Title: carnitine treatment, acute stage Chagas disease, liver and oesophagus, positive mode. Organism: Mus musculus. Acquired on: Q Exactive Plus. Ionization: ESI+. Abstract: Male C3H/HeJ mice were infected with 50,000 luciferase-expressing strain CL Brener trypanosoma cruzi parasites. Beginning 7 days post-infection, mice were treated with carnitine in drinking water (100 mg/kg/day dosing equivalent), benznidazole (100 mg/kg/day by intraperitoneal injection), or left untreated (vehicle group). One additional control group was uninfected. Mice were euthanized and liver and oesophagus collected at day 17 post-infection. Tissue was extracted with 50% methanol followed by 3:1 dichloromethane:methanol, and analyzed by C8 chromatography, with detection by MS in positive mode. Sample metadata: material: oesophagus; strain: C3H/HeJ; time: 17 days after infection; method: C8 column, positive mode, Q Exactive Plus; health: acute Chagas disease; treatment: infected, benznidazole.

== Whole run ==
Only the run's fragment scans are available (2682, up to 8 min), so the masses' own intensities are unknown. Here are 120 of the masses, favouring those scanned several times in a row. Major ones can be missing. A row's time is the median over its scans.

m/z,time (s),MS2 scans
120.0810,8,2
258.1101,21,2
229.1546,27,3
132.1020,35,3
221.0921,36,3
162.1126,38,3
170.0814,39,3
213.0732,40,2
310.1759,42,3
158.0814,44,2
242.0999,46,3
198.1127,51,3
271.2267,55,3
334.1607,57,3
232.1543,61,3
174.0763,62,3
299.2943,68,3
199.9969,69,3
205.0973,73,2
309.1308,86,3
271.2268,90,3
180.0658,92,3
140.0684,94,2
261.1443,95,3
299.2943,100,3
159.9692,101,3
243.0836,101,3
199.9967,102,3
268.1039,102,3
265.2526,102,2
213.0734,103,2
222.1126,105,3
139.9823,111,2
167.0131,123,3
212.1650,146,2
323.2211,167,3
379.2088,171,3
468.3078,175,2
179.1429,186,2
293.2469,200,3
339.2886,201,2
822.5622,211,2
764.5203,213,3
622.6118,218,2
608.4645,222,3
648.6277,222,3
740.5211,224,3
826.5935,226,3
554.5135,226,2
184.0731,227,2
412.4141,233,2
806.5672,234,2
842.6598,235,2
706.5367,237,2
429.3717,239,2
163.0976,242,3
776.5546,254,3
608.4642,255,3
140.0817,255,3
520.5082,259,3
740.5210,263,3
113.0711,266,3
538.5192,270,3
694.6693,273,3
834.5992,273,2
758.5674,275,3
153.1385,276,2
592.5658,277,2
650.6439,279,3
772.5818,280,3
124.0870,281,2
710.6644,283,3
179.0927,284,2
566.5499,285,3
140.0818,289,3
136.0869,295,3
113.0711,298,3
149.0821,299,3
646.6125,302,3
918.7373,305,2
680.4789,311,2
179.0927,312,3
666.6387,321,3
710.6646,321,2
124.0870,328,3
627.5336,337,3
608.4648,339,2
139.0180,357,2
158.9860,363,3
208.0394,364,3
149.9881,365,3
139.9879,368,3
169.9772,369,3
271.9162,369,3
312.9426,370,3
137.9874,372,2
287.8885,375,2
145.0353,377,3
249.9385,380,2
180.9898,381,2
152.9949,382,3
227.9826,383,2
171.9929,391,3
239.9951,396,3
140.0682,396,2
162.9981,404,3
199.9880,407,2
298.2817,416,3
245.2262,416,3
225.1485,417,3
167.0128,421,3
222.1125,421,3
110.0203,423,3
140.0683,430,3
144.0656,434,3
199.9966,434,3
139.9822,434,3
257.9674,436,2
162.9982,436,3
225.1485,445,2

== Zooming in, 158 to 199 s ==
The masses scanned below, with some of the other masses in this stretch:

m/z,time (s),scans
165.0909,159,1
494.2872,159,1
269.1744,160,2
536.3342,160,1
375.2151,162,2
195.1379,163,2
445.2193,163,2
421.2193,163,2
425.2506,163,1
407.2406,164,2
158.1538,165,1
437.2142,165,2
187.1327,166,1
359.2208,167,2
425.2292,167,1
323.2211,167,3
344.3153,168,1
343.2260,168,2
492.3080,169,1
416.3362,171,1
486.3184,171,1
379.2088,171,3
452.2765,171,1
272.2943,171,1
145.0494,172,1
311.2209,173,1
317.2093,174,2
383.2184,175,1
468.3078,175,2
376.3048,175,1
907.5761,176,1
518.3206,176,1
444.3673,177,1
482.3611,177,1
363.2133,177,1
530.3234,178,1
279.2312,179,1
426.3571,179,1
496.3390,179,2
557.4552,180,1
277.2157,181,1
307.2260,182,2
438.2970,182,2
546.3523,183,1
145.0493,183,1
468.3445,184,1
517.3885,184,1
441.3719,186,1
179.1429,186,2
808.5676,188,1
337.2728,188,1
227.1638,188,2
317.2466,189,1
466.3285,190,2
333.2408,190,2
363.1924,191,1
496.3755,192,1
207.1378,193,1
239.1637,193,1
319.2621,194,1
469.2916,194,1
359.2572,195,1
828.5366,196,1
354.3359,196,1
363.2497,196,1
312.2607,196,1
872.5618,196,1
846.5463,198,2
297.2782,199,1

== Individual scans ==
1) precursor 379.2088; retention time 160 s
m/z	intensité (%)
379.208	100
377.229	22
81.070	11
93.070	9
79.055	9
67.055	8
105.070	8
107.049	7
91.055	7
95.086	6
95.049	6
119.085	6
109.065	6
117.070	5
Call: C19H32NaO6+; most likely C19H32O6 as [M+Na]+. No structure assigned.
Annotated peaks: 67.055 = C5H7+ | 79.055 = C6H7+ | 81.070 = C6H9+ | 91.055 = C7H7+ | 93.070 = C7H9+ | 95.049 = C6H7O+ | 95.086 = C7H11+ | 105.070 = C8H9+ | 107.049 = C7H7O+ | 109.065 = C7H9O+ | 117.070 = C9H9+ | 119.085 = C9H11+ | 379.208 = C19H32NaO6+ (precursor)

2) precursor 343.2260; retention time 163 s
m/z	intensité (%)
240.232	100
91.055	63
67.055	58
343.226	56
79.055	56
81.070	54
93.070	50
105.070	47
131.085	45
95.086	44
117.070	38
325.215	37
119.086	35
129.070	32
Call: Composition C22H31O3+; not identified further.
Annotated peaks: 67.055 = C5H7+ | 79.055 = C6H7+ | 81.070 = C6H9+ | 91.055 = C7H7+ | 93.070 = C7H9+ | 95.086 = C7H11+ | 105.070 = C8H9+ | 117.070 = C9H9+ | 119.086 = C9H11+ | 129.070 = C10H9+ | 131.085 = C10H11+ | 325.215 = C22H29O2+ (loss of H2O) | 343.226 = C22H31O3+ (precursor)

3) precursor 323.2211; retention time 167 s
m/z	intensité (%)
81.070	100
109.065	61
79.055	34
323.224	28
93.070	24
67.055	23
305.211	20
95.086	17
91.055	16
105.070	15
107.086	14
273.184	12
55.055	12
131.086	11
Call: Composition C19H31O4+; not identified further.
Annotated peaks: 55.055 = C4H7+ | 67.055 = C5H7+ | 79.055 = C6H7+ | 81.070 = C6H9+ | 91.055 = C7H7+ | 93.070 = C7H9+ | 95.086 = C7H11+ | 105.070 = C8H9+ | 107.086 = C8H11+ | 109.065 = C7H9O+ | 131.086 = C10H11+ | 273.184 = C18H25O2+ | 305.211 = C19H29O3+ (loss of H2O) | 323.224 = C19H31O4+ (precursor)

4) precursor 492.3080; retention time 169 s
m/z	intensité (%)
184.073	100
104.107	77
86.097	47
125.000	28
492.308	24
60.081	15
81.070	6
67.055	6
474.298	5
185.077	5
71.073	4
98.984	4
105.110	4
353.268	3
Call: Tentatively the lipid LPC 16:2 (C24H46NO7P, [M+H]+).
Annotated peaks: 60.081 = C3H10N+ | 67.055 = C5H7+ | 81.070 = C6H9+ | 86.097 = C5H12N+ | 98.984 = H4O4P+ | 104.107 = C5H14NO+ | 125.000 = C2H6O4P+ | 184.073 = C5H15NO4P+ | 474.298 = C24H45NO6P+ (loss of H2O) | 492.308 = C24H47NO7P+ (precursor)

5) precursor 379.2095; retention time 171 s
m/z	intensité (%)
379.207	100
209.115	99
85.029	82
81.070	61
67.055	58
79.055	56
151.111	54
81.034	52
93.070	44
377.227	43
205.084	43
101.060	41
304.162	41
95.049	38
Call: Small ions: 101.060 C5H9O2+, 95.049 C6H7O+, 93.070 C7H9+, 85.029 C4H5O2+, 81.070 C6H9+, 81.034 C5H5O+, 79.055 C6H7+, 67.055 C5H7+.

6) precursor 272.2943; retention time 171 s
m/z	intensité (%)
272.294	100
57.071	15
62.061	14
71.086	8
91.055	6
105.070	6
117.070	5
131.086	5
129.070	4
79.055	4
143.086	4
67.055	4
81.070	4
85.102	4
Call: Ion formula probably C17H38NO+.

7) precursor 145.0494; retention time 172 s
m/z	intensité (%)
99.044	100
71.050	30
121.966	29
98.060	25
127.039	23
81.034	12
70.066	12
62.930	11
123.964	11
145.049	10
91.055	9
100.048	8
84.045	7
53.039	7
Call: Precursor loses H2O to 127.039, CH2O2 to 99.044, CH2O2 + H2O to 81.034, C2H2O3 to 71.050. Small ions: 99.044 C5H7O2+, 91.055 C7H7+, 84.045 C4H6NO+, 81.034 C5H5O+, 71.050 C4H7O+, 53.039 C4H5+.

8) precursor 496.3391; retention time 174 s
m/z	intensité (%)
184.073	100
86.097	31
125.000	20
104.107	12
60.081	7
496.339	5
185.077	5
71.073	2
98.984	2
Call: lysophosphatidylcholine; LPC 16:0; C24H50NO7P; [M+H]+. Branching and the place of the chain on the backbone are not determined.
Annotated peaks: 60.081 = C3H10N+ | 86.097 = C5H12N+ | 104.107 = C5H14NO+ | 125.000 = C2H6O4P+ | 184.073 = C5H15NO4P+ | 496.339 = C24H51NO7P+ (precursor)

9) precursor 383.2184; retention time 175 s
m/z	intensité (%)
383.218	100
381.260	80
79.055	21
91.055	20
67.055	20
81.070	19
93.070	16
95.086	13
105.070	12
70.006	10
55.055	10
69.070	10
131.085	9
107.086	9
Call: C22H32NaO4+; most likely C22H32O4 as [M+Na]+. No structure assigned.
Annotated peaks: 55.055 = C4H7+ | 67.055 = C5H7+ | 69.070 = C5H9+ | 79.055 = C6H7+ | 81.070 = C6H9+ | 91.055 = C7H7+ | 93.070 = C7H9+ | 95.086 = C7H11+ | 105.070 = C8H9+ | 107.086 = C8H11+ | 131.085 = C10H11+ | 383.218 = C22H32NaO4+ (precursor)

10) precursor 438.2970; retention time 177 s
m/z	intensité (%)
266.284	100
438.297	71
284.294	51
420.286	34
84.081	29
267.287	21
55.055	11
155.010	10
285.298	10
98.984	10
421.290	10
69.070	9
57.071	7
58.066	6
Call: [M+H]+ of C21H44NO6P. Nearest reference: LPE O-16:1; the fit is partial.
Annotated peaks: 84.081 = C5H10N+ | 98.984 = H4O4P+ | 155.010 = C3H8O5P+ | 266.284 = C18H36N+ | 284.294 = C18H38NO+ | 420.286 = C21H43NO5P+ (loss of H2O) | 438.297 = C21H45NO6P+ (precursor)

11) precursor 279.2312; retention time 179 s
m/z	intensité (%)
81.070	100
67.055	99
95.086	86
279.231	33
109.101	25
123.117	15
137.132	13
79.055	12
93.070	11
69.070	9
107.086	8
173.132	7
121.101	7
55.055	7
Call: Composition C18H31O2+; not identified further. Likely class: Fatty Acyls.
Annotated peaks: 55.055 = C4H7+ | 67.055 = C5H7+ | 69.070 = C5H9+ | 79.055 = C6H7+ | 81.070 = C6H9+ | 93.070 = C7H9+ | 95.086 = C7H11+ | 107.086 = C8H11+ | 109.101 = C8H13+ | 121.101 = C9H13+ | 123.117 = C9H15+ | 137.132 = C10H17+ | 279.231 = C18H31O2+ (precursor)

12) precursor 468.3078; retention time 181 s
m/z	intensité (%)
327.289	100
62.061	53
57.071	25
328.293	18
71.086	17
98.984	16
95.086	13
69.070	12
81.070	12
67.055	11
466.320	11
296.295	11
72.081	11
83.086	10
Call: LPE 17:0, C22H46NO7P, [M+H]+; lysophosphatidylethanolamine by its class-specific fragments. Branching and the place of the chain on the backbone are not determined.
Annotated peaks: 57.071 = C4H9+ | 62.061 = C2H8NO+ | 67.055 = C5H7+ | 69.070 = C5H9+ | 71.086 = C5H11+ | 72.081 = C4H10N+ | 81.070 = C6H9+ | 83.086 = C6H11+ | 95.086 = C7H11+ | 98.984 = H4O4P+ | 296.295 = C19H38NO+ | 327.289 = C20H39O3+

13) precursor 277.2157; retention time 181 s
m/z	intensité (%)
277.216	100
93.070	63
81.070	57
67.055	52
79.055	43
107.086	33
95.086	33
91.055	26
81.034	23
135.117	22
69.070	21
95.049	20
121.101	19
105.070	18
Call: Composition C18H29O2+; not identified further.
Annotated peaks: 67.055 = C5H7+ | 69.070 = C5H9+ | 79.055 = C6H7+ | 81.034 = C5H5O+ | 81.070 = C6H9+ | 91.055 = C7H7+ | 93.070 = C7H9+ | 95.049 = C6H7O+ | 95.086 = C7H11+ | 105.070 = C8H9+ | 107.086 = C8H11+ | 121.101 = C9H13+ | 135.117 = C10H15+ | 277.216 = C18H29O2+ (precursor)

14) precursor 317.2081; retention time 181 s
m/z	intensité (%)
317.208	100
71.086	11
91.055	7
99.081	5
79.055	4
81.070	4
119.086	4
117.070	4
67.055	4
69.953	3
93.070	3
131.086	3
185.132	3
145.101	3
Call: C18H30NaO3+; most likely C18H30O3 as [M+Na]+. No structure assigned. Likely class: Fatty Acyls. Another ion of the same compound would help confirm this.
Annotated peaks: 67.055 = C5H7+ | 71.086 = C5H11+ | 79.055 = C6H7+ | 81.070 = C6H9+ | 91.055 = C7H7+ | 93.070 = C7H9+ | 99.081 = C6H11O+ | 117.070 = C9H9+ | 119.086 = C9H11+ | 131.086 = C10H11+ | 145.101 = C11H13+ | 317.208 = C18H30NaO3+ (precursor)

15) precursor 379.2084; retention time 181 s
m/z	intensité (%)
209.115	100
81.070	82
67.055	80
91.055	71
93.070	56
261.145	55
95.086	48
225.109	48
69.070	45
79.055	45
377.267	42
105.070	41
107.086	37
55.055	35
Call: C19H32NaO6+; most likely C19H32O6 as [M+Na]+. No structure assigned. Another ion of the same compound would help confirm this.
Annotated peaks: 55.055 = C4H7+ | 67.055 = C5H7+ | 69.070 = C5H9+ | 79.055 = C6H7+ | 81.070 = C6H9+ | 91.055 = C7H7+ | 93.070 = C7H9+ | 95.086 = C7H11+ | 105.070 = C8H9+ | 107.086 = C8H11+ | 209.115 = C10H18NaO3+ | 225.109 = C10H18NaO4+ | 261.145 = C14H22NaO3+

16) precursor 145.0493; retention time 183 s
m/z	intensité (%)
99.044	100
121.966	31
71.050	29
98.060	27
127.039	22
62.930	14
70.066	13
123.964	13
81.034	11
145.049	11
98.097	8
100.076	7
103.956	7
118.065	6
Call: Precursor loses H2O to 127.039, CH2O2 to 99.044, CH2O2 + H2O to 81.034, C2H2O3 to 71.050. Small ions: 99.044 C5H7O2+, 81.034 C5H5O+, 71.050 C4H7O+.

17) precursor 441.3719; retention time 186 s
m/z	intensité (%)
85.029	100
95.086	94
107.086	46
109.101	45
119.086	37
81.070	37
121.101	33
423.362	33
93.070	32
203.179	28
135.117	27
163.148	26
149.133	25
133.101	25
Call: C30H49O2+; most likely C30H48O2 as [M+H]+. No structure assigned. Likely class: Prenol lipids.
Annotated peaks: 81.070 = C6H9+ | 85.029 = C4H5O2+ | 93.070 = C7H9+ | 95.086 = C7H11+ | 107.086 = C8H11+ | 109.101 = C8H13+ | 119.086 = C9H11+ | 121.101 = C9H13+ | 133.101 = C10H13+ | 135.117 = C10H15+ | 149.133 = C11H17+ | 163.148 = C12H19+ | 203.179 = C15H23+ | 423.362 = C30H47O+ (loss of H2O)
Candidates, with the chance of each: Soyaspongenol C, CC1(C)C=CC2(C)CCC3(C)C(=CCC4C5(C)CCC(O)C(C)(CO)C5CCC43C)C2C1 as [M+H]+ 28% | soyasapogenol B, CC1(C)CC(O)C2(C)CCC3(C)C(=CCC4C5(C)CCC(O)C(C)(CO)C5CCC43C)C2C1 as [M+H-H2O]+ 8% | CC1C(=O)CCC2C1(C)CCC1C2(C)CCC2(C)C3CC(C)(CO)CCC3(CO)CCC12C as [M+H-H2O]+ 3% | not listed 61%

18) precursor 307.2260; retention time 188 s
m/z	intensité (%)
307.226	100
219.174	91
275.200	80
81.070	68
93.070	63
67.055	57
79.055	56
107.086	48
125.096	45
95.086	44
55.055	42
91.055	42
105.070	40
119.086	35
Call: Composition C19H31O3+; not identified further.
Annotated peaks: 55.055 = C4H7+ | 67.055 = C5H7+ | 79.055 = C6H7+ | 81.070 = C6H9+ | 91.055 = C7H7+ | 93.070 = C7H9+ | 95.086 = C7H11+ | 105.070 = C8H9+ | 107.086 = C8H11+ | 119.086 = C9H11+ | 125.096 = C8H13O+ | 219.174 = C15H23O+ (loss of C4H8O2) | 307.226 = C19H31O3+ (precursor)
Candidates for C19H30O3 [M+H]+, with the chance of each: CCC=CCC1C(=O)C=CC1CCCCCCCC(=O)OC 10% | not listed 90%

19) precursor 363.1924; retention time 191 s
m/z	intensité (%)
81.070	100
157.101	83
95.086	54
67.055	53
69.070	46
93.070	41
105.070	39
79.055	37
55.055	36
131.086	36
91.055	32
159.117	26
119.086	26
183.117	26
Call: Tentatively the lipid FA 18:3;O2 methyl ester (C19H32O4, [M+K]+). Another ion of the same compound would help confirm this.
Annotated peaks: 55.055 = C4H7+ | 67.055 = C5H7+ | 69.070 = C5H9+ | 79.055 = C6H7+ | 81.070 = C6H9+ | 91.055 = C7H7+ | 93.070 = C7H9+ | 95.086 = C7H11+ | 105.070 = C8H9+ | 119.086 = C9H11+ | 131.086 = C10H11+ | 157.101 = C12H13+ | 159.117 = C12H15+ | 183.117 = C14H15+

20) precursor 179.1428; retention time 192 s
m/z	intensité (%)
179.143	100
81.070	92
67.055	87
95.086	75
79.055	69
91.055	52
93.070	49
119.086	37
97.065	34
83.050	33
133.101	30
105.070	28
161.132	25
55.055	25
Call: Composition C12H19O+; not identified further.
Annotated peaks: 55.055 = C4H7+ | 67.055 = C5H7+ | 79.055 = C6H7+ | 81.070 = C6H9+ (loss of C6H10O) | 83.050 = C5H7O+ (loss of C7H12) | 91.055 = C7H7+ (loss of C5H12O) | 93.070 = C7H9+ (loss of C5H10O) | 95.086 = C7H11+ (loss of C5H8O) | 97.065 = C6H9O+ (loss of C6H10) | 105.070 = C8H9+ (loss of C4H10O) | 119.086 = C9H11+ (loss of C3H8O) | 133.101 = C10H13+ (loss of C2H6O) | 161.132 = C12H17+ (loss of H2O) | 179.143 = C12H19O+ (precursor)

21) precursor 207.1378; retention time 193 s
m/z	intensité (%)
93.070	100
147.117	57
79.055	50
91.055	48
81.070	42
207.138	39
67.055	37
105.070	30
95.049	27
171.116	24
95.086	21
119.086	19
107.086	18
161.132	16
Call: Composition C13H19O2+; not identified further.
Annotated peaks: 67.055 = C5H7+ | 79.055 = C6H7+ | 81.070 = C6H9+ | 91.055 = C7H7+ | 93.070 = C7H9+ | 95.049 = C6H7O+ | 95.086 = C7H11+ | 105.070 = C8H9+ | 107.086 = C8H11+ | 119.086 = C9H11+ (loss of C4H8O2) | 147.117 = C11H15+ (loss of C2H4O2) | 161.132 = C12H17+ (loss of CH2O2) | 171.116 = C13H15+ (loss of 2 H2O) | 207.138 = C13H19O2+ (precursor)

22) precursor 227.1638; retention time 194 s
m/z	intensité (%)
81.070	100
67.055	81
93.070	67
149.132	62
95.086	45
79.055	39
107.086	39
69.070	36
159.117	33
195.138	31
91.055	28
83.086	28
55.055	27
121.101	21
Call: C13H23O3+; most likely C13H22O3 as [M+H]+. No structure assigned.
Annotated peaks: 55.055 = C4H7+ | 67.055 = C5H7+ | 69.070 = C5H9+ | 79.055 = C6H7+ | 81.070 = C6H9+ | 83.086 = C6H11+ | 91.055 = C7H7+ | 93.070 = C7H9+ | 95.086 = C7H11+ | 107.086 = C8H11+ | 121.101 = C9H13+ | 149.132 = C11H17+ (loss of C2H6O3) | 159.117 = C12H15+ | 195.138 = C12H19O2+ (loss of CH4O)

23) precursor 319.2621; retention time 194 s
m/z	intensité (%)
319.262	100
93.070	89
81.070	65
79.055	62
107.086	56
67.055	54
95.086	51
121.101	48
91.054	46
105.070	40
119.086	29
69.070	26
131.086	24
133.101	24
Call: Tentatively the lipid FA 20:3;O methyl ester (C21H36O3, [M+H-H2O]+).
Annotated peaks: 67.055 = C5H7+ | 69.070 = C5H9+ | 79.055 = C6H7+ | 81.070 = C6H9+ | 91.054 = C7H7+ | 93.070 = C7H9+ | 95.086 = C7H11+ | 105.070 = C8H9+ | 107.086 = C8H11+ | 119.086 = C9H11+ | 121.101 = C9H13+ | 131.086 = C10H11+ | 133.101 = C10H13+ | 319.262 = C21H35O2+ (precursor)

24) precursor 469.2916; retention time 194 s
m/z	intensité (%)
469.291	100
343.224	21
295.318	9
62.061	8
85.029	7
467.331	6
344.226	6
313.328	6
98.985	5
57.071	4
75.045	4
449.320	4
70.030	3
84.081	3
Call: Small ions: 85.029 C4H5O2+, 84.081 C5H10N+, 75.045 C3H7O2+, 62.061 C2H8NO+, 57.071 C4H9+.

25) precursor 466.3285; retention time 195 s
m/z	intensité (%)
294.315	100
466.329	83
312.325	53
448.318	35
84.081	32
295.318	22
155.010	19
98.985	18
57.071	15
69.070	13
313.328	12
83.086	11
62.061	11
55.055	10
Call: C23H49NO6P+; most likely C23H48NO6P as [M+H]+. No structure assigned. Likely class: Glycerophospholipids.
Annotated peaks: 55.055 = C4H7+ | 57.071 = C4H9+ | 62.061 = C2H8NO+ | 69.070 = C5H9+ | 83.086 = C6H11+ | 84.081 = C5H10N+ | 98.985 = H4O4P+ | 155.010 = C3H8O5P+ | 294.315 = C20H40N+ | 312.325 = C20H42NO+ | 448.318 = C23H47NO5P+ (loss of H2O) | 466.329 = C23H49NO6P+ (precursor)

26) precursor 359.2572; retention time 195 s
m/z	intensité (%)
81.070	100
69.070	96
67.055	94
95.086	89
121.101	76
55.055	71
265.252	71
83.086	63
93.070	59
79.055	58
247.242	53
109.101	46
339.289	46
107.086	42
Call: Tentative formulas, best first: C23H35O3+ 0.88. Under C23H35O3+: peaks explained: 247.242 C18H31+, 121.101 C9H13+, 109.101 C8H13+, 107.086 C8H11+, 95.086 C7H11+, 93.070 C7H9+, 83.086 C6H11+, 81.070 C6H9+, 79.055 C6H7+, 69.070 C5H9+, 67.055 C5H7+, 55.055 C4H7+.

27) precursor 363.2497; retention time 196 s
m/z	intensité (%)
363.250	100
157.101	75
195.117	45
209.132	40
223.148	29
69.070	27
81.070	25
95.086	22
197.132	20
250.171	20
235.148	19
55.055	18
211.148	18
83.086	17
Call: Ion formula probably C20H36NaO4+. Another ion of the same compound would help confirm this.
Annotated peaks: 55.055 = C4H7+ | 69.070 = C5H9+ | 81.070 = C6H9+ | 83.086 = C6H11+ | 95.086 = C7H11+ | 157.101 = C12H13+ | 197.132 = C15H17+ | 363.250 = C20H36NaO4+ (precursor)

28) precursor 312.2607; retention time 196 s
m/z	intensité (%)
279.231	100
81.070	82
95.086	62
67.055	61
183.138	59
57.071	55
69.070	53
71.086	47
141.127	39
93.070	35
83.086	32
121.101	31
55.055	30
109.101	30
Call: Tentatively the lipid FA 18:2;O methyl ester (C19H34O3, [M+H]+). The selected precursor is its M+1 isotope peak.

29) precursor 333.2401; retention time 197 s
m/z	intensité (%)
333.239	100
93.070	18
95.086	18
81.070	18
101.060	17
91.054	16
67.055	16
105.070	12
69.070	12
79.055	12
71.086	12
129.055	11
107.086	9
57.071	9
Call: Tentatively the lipid FA 18:2;O methyl ester (C19H34O3, [M+Na]+). Another ion of the same compound would help confirm this.
Annotated peaks: 57.071 = C4H9+ | 67.055 = C5H7+ | 69.070 = C5H9+ | 71.086 = C5H11+ | 79.055 = C6H7+ | 81.070 = C6H9+ | 91.054 = C7H7+ | 93.070 = C7H9+ | 95.086 = C7H11+ | 101.060 = C5H9O2+ | 105.070 = C8H9+ | 107.086 = C8H11+ | 129.055 = C6H9O3+ | 333.239 = C19H34NaO3+ (precursor)

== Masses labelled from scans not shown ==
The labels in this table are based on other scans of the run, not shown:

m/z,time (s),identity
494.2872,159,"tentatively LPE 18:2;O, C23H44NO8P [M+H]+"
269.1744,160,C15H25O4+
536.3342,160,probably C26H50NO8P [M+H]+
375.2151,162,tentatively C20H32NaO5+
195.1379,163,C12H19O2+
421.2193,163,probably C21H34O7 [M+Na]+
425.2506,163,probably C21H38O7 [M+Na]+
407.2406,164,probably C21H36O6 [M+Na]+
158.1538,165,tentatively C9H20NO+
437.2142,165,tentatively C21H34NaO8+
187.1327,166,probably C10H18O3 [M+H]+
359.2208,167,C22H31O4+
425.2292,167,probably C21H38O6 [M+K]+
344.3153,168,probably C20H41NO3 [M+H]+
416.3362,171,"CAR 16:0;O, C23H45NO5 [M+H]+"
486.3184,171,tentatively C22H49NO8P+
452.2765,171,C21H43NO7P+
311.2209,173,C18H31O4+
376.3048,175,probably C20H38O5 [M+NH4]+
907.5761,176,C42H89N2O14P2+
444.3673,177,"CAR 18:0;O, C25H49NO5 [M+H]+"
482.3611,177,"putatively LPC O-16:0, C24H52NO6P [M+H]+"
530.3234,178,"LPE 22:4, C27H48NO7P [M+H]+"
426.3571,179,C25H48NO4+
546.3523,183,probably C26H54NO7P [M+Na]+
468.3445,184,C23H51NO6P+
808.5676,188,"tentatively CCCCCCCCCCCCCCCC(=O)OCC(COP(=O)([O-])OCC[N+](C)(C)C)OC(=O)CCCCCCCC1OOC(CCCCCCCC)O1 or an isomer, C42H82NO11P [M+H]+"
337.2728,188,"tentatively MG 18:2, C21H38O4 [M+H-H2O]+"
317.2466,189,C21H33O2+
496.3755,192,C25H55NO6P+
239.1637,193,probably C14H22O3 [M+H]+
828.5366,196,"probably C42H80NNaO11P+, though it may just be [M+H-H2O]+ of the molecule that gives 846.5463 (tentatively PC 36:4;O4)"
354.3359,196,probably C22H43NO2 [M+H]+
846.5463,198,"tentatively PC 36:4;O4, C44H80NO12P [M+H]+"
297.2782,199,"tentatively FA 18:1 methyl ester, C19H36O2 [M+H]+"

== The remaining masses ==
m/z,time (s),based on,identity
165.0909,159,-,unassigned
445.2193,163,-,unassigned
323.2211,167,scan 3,C19H31O4+
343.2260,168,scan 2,C22H31O3+
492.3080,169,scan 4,"tentatively LPC 16:2, C24H46NO7P [M+H]+"
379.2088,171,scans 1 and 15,probably C19H32O6 [M+Na]+
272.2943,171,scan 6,tentatively C17H38NO+
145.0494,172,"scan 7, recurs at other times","unassigned (perhaps background, or a peak's tail)"
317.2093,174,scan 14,probably C18H30O3 [M+Na]+
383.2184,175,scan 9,probably C22H32O4 [M+Na]+
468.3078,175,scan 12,"LPE 17:0, C22H46NO7P [M+H]+"
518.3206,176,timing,probably [M+Na]+ of the molecule that gives 496.3390 (LPC 16:0)
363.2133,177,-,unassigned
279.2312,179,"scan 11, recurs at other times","C18H31O2+ (perhaps background, or a peak's tail)"
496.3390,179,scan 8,"LPC 16:0, C24H50NO7P [M+H]+"
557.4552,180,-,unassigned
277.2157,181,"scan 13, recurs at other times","C18H29O2+ (perhaps background, or a peak's tail)"
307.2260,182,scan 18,C19H31O3+
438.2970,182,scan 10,"tentatively LPE O-16:1 or an isomer, C21H44NO6P [M+H]+"
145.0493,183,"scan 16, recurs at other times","unassigned (perhaps background, or a peak's tail)"
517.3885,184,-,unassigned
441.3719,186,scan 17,probably C30H48O2 [M+H]+
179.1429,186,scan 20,C12H19O+
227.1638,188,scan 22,probably C13H22O3 [M+H]+
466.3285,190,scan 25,probably C23H48NO6P [M+H]+
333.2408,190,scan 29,"tentatively FA 18:2;O methyl ester, C19H34O3 [M+Na]+"
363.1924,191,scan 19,"tentatively FA 18:3;O2 methyl ester, C19H32O4 [M+K]+"
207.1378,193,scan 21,C13H19O2+
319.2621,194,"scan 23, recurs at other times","tentatively FA 20:3;O methyl ester, C21H36O3 [M+H-H2O]+ (perhaps background, or a peak's tail)"
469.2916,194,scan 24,unassigned
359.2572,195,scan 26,unassigned
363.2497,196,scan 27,tentatively C20H36NaO4+
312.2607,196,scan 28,perhaps an isotope peak of C19H35O3+
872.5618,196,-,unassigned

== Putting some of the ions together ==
- At 179 s, 2 masses probably come from one molecule, LPC 16:0 (C24H50NO7P): 496.3390 [M+H]+ and 518.3206 [M+Na]+.